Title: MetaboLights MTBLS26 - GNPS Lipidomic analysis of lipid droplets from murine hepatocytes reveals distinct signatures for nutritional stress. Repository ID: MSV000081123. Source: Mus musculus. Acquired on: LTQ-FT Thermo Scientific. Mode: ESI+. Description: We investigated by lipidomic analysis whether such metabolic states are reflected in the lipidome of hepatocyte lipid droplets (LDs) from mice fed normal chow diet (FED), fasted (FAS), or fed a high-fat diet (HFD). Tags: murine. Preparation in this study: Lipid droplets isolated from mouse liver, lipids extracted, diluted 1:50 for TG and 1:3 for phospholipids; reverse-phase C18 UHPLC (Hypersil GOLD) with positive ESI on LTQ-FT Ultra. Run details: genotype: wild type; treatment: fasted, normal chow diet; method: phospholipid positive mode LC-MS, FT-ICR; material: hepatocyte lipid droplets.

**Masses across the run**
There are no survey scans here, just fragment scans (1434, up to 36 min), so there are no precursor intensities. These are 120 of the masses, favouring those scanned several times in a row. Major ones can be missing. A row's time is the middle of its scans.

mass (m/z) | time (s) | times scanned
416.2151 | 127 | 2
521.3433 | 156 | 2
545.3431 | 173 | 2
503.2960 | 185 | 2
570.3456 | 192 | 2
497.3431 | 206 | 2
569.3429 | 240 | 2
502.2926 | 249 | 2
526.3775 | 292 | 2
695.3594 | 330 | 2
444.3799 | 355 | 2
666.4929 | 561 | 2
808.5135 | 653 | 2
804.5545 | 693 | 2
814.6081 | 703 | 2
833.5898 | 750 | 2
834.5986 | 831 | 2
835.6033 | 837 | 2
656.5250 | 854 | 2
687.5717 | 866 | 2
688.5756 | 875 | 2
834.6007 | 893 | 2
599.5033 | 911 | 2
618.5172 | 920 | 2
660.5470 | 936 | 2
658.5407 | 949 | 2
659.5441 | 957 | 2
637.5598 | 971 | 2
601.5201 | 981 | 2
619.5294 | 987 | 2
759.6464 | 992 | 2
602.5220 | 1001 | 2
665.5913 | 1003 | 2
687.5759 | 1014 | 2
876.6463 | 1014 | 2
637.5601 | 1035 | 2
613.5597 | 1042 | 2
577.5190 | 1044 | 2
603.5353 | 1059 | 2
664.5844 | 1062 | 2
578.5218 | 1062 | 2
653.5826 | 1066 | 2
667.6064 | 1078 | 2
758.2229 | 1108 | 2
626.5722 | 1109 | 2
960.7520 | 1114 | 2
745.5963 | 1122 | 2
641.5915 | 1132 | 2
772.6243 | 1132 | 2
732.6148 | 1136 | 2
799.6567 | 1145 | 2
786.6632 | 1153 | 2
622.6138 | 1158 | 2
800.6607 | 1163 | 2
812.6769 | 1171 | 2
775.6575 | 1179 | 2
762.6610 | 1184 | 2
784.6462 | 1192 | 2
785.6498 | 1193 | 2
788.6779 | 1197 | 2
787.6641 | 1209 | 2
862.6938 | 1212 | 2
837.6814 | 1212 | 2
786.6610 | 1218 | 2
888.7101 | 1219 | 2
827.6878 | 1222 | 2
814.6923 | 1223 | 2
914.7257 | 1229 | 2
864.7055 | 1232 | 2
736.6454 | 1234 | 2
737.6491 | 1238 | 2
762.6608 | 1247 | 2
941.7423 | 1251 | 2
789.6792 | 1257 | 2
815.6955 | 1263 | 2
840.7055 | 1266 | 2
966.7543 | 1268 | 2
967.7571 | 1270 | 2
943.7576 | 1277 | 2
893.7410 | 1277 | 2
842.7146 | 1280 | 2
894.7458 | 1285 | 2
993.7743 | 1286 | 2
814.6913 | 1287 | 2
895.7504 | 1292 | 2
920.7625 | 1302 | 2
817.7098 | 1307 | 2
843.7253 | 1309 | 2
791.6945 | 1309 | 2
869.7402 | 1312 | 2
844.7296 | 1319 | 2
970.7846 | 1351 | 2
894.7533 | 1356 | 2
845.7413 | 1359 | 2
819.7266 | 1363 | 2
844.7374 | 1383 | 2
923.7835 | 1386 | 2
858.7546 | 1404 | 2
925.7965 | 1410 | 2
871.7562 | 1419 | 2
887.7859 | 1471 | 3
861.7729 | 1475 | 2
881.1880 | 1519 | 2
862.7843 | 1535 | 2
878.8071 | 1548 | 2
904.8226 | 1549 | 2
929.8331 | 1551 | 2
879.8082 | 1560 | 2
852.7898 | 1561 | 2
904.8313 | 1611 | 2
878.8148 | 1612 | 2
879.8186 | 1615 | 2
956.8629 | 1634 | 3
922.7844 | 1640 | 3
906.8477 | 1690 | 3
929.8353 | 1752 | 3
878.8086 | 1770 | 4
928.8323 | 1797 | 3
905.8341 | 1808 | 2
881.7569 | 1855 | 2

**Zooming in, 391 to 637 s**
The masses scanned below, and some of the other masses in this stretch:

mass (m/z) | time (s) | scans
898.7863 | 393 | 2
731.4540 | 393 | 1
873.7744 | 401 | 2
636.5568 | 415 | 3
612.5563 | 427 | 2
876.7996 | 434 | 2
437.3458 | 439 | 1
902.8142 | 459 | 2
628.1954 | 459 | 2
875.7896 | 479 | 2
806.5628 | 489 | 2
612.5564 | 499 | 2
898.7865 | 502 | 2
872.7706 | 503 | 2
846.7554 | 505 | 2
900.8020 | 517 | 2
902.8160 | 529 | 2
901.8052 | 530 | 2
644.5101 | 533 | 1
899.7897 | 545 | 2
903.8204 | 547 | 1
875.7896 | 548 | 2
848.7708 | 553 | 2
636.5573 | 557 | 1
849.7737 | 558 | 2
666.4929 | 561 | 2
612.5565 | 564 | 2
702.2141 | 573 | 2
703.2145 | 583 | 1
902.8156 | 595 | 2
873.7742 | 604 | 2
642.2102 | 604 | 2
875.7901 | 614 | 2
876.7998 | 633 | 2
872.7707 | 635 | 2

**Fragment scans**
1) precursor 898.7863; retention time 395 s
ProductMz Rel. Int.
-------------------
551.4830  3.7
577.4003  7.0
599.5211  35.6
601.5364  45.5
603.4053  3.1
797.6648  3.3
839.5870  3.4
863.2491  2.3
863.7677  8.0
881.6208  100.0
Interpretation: Tentative composition C57H104NO6+. This scan alone may not settle the call. Much of the strong signal is not assigned to this ion.

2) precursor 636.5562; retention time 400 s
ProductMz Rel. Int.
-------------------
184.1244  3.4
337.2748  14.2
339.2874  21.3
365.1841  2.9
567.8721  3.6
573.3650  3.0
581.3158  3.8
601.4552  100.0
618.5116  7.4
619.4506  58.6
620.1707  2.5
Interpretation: Tentative composition C39H74NO5+. Much of the strong signal is not assigned to this ion.

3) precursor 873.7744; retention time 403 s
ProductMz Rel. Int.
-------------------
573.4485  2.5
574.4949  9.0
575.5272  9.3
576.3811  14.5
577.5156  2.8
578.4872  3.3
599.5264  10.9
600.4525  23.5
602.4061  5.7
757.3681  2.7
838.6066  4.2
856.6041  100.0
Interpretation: Tentative composition C55H102NO6+. What was isolated is the M+1 isotope of that ion.

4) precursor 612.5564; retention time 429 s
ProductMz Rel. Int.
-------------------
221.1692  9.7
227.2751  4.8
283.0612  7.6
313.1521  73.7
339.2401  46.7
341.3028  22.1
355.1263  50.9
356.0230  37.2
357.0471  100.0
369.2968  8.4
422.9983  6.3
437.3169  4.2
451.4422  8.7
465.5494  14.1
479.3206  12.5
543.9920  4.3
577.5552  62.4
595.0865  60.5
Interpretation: Tentative composition C37H74NO5+. Much of the strong signal is not assigned to this ion.

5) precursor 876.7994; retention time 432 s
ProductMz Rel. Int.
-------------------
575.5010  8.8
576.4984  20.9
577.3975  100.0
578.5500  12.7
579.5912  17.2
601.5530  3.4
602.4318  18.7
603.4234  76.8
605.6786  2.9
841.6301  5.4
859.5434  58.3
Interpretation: Tentative composition C55H106NO6+. This scan alone may not settle the call. Much of the strong signal is not assigned to this ion.

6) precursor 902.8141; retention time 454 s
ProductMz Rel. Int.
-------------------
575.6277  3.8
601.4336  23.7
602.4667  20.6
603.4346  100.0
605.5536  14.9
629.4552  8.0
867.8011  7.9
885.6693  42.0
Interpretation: Tentative composition C57H108NO6+. Much of the strong signal is not assigned to this ion.

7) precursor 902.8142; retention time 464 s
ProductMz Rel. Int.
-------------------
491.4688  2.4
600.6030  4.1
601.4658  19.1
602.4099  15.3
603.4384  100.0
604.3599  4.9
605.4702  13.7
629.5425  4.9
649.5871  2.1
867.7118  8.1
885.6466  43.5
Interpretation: Tentative composition C57H108NO6+. Much of the strong signal is not assigned to this ion.

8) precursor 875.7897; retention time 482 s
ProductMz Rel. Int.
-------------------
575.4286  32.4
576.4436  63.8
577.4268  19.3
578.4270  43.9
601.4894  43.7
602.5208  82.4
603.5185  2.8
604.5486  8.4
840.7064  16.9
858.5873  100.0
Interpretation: Tentative composition C55H104NO6+. What was isolated is the M+1 isotope of that ion.

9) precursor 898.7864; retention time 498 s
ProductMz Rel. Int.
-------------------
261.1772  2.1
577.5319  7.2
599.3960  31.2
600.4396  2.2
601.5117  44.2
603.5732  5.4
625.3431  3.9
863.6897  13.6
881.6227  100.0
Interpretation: Tentative composition C57H104NO6+. Much of the strong signal is not assigned to this ion.

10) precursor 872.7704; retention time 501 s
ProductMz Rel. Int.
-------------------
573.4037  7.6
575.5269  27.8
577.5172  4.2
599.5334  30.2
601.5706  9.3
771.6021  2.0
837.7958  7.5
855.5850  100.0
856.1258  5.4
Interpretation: Tentative composition C55H102NO6+. Much of the strong signal is not assigned to this ion.

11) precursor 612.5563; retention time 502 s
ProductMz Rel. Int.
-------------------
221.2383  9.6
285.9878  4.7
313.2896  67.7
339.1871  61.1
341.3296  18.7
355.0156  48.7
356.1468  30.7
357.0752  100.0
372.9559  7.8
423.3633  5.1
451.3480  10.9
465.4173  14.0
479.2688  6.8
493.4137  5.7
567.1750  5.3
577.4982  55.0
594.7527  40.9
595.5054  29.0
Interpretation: Tentative composition C37H74NO5+. This scan alone may not settle the call. Much of the strong signal is not assigned to this ion.

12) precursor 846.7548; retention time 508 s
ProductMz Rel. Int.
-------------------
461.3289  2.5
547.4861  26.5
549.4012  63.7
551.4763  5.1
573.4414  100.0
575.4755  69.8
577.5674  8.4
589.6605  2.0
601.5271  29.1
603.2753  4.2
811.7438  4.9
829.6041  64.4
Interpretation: Tentative composition C53H100NO6+. Much of the strong signal is not assigned to this ion.

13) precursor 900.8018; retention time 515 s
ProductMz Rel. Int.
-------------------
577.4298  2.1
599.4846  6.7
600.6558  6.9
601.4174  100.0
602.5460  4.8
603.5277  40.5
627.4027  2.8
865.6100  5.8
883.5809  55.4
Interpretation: Tentative composition C57H106NO6+. Much of the strong signal is not assigned to this ion.

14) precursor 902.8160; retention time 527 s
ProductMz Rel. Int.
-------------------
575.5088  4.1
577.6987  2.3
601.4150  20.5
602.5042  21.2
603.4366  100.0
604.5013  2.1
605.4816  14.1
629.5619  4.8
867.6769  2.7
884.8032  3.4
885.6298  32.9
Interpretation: Tentative composition C57H108NO6+. Much of the strong signal is not assigned to this ion.

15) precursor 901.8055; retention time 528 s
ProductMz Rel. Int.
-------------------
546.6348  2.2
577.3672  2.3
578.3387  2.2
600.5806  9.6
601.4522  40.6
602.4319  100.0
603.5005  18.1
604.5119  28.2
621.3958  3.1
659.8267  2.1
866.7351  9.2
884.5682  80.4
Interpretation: Tentative composition C57H106NO6+. What was isolated is the M+1 isotope of that ion.

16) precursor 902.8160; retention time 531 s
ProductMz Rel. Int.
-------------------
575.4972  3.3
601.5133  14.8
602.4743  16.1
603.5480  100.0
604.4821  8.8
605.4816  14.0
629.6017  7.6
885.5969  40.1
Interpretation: Composition C57H108NO6+; not identified further.
Peaks: m/z 601.5133 C39H69O4+; m/z 605.4816 C37H65O6+; m/z 629.6017 C39H81O5+

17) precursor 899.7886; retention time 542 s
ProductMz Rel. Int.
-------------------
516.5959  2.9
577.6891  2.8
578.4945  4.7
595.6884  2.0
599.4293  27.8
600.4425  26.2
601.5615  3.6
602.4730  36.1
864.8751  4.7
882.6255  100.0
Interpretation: Tentative composition C57H104NO6+. What was isolated is the M+1 isotope of that ion.

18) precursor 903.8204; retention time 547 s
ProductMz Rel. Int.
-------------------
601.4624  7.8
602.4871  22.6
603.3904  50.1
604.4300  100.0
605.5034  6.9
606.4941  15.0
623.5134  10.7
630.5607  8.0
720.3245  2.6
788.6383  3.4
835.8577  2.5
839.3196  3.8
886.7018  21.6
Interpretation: Tentative composition C57H108NO6+. What was isolated is the M+1 isotope of that ion.

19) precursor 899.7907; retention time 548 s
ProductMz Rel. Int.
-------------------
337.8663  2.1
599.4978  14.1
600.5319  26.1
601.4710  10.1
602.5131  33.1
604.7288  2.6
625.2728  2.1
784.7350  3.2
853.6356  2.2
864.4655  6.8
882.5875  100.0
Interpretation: Tentative composition C57H104NO6+. What was isolated is the M+1 isotope of that ion.

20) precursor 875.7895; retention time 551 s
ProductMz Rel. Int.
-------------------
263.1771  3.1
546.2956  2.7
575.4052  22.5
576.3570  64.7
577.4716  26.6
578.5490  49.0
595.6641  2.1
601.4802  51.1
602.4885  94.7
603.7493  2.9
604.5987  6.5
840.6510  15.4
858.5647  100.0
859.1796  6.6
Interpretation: Tentative composition C55H104NO6+. What was isolated is the M+1 isotope of that ion.

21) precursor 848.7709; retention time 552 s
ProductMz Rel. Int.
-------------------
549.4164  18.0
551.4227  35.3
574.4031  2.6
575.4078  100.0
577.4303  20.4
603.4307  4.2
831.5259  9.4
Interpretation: Tentative composition C53H102NO6+. This scan alone may not settle the call. Much of the strong signal is not assigned to this ion.

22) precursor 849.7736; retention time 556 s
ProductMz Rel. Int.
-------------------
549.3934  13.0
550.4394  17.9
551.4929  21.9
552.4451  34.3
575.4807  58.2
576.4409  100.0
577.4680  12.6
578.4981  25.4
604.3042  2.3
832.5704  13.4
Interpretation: Tentative composition C53H102NO6+. What was isolated is the M+1 isotope of that ion.

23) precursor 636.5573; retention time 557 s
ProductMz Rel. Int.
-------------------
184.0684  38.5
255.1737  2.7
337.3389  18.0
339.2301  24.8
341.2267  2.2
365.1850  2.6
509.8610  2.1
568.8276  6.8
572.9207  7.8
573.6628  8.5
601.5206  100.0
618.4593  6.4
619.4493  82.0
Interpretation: Tentative composition C39H74NO5+. Much of the strong signal is not assigned to this ion.

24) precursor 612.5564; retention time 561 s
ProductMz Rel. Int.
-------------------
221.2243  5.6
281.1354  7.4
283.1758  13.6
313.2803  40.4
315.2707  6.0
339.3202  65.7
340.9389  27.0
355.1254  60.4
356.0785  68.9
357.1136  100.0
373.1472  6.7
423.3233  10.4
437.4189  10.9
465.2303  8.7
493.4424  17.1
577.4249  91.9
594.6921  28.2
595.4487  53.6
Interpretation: Tentative composition C37H74NO5+. Much of the strong signal is not assigned to this ion.

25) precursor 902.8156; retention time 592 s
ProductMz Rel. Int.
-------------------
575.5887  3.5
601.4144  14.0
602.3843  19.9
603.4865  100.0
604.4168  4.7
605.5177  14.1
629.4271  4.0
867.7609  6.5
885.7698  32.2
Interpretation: Composition C57H108NO6+; not identified further.
Peaks: m/z 605.5177 C38H69O5+

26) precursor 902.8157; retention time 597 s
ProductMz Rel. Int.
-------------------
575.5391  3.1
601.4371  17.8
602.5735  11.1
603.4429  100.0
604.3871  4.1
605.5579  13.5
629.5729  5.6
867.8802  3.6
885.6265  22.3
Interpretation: Tentative composition C57H108NO6+. Much of the strong signal is not assigned to this ion.

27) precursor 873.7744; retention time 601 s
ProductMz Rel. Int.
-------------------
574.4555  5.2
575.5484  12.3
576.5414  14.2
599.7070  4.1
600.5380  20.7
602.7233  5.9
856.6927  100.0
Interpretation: Tentative composition C55H102NO6+. What was isolated is the M+1 isotope of that ion.

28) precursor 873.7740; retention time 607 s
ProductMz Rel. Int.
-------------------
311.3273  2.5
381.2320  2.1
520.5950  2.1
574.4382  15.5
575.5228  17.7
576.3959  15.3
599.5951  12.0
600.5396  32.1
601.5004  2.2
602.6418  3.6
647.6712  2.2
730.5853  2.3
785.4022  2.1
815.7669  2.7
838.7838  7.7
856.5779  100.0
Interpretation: Tentative composition C55H102NO6+. What was isolated is the M+1 isotope of that ion.

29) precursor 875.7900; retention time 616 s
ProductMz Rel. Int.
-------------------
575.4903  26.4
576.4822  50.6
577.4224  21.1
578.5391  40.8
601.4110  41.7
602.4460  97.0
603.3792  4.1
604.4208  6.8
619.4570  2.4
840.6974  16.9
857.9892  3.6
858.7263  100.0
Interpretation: Tentative composition C55H104NO6+. What was isolated is the M+1 isotope of that ion.

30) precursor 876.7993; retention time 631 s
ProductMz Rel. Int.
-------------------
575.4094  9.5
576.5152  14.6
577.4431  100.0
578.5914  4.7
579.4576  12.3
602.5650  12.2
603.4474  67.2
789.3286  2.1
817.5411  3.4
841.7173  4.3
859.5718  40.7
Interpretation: Tentative composition C55H106NO6+. This scan alone may not settle the call. Much of the strong signal is not assigned to this ion.

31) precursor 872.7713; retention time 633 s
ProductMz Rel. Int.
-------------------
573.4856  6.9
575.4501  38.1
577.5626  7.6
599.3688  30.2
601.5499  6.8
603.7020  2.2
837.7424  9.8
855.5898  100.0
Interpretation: Tentative composition C55H102NO6+. Much of the strong signal is not assigned to this ion.

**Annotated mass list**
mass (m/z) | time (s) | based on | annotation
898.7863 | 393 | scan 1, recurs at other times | tentatively C57H104NO6+ (the spectrum may be mixed) (perhaps background, or a peak's tail)
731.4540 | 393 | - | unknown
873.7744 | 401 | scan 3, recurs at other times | perhaps an isotope peak of C55H102NO6+ (perhaps background, or a peak's tail)
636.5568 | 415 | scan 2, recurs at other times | tentatively C39H74NO5+ (the spectrum may be mixed) (perhaps background, or a peak's tail)
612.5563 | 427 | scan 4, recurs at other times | tentatively C37H74NO5+ (the spectrum may be mixed) (perhaps background, or a peak's tail)
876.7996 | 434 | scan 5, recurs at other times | tentatively C55H106NO6+ (the spectrum may be mixed) (perhaps background, or a peak's tail)
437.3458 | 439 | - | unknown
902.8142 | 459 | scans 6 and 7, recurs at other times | tentatively C57H108NO6+ (the spectrum may be mixed) (perhaps background, or a peak's tail)
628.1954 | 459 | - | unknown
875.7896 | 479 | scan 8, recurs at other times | perhaps an isotope peak of C55H104NO6+ (perhaps background, or a peak's tail)
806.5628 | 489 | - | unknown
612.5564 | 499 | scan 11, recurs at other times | tentatively C37H74NO5+ (the spectrum may be mixed) (perhaps background, or a peak's tail)
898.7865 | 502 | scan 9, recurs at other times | tentatively C57H104NO6+ (the spectrum may be mixed) (perhaps background, or a peak's tail)
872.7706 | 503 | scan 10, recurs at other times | tentatively C55H102NO6+ (the spectrum may be mixed) (perhaps background, or a peak's tail)
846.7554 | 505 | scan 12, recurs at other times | tentatively C53H100NO6+ (the spectrum may be mixed) (perhaps background, or a peak's tail)
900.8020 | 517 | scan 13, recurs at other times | tentatively C57H106NO6+ (the spectrum may be mixed) (perhaps background, or a peak's tail)
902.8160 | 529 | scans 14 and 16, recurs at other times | tentatively C57H108NO6+ (the spectrum may be mixed) (perhaps background, or a peak's tail)
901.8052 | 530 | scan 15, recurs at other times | perhaps an isotope peak of C57H106NO6+ (perhaps background, or a peak's tail)
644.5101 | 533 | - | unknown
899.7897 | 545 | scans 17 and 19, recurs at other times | perhaps an isotope peak of C57H104NO6+ (perhaps background, or a peak's tail)
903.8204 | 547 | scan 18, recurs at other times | perhaps an isotope peak of C57H108NO6+ (perhaps background, or a peak's tail)
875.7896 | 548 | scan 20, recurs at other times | perhaps an isotope peak of C55H104NO6+ (perhaps background, or a peak's tail)
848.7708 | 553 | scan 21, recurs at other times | tentatively C53H102NO6+ (the spectrum may be mixed) (perhaps background, or a peak's tail)
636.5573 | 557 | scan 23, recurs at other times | tentatively C39H74NO5+ (the spectrum may be mixed) (perhaps background, or a peak's tail)
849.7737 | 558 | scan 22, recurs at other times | perhaps an isotope peak of C53H102NO6+ (perhaps background, or a peak's tail)
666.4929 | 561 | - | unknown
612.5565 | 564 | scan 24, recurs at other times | tentatively C37H74NO5+ (the spectrum may be mixed) (perhaps background, or a peak's tail)
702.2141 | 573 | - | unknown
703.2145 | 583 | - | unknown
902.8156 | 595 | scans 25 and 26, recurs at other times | C57H108NO6+ (perhaps background, or a peak's tail)
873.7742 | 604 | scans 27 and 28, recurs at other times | perhaps an isotope peak of C55H102NO6+ (perhaps background, or a peak's tail)
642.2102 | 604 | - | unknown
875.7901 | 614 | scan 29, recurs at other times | perhaps an isotope peak of C55H104NO6+ (perhaps background, or a peak's tail)
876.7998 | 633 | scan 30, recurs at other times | tentatively C55H106NO6+ (the spectrum may be mixed) (perhaps background, or a peak's tail)
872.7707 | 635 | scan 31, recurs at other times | tentatively C55H102NO6+ (the spectrum may be mixed) (perhaps background, or a peak's tail)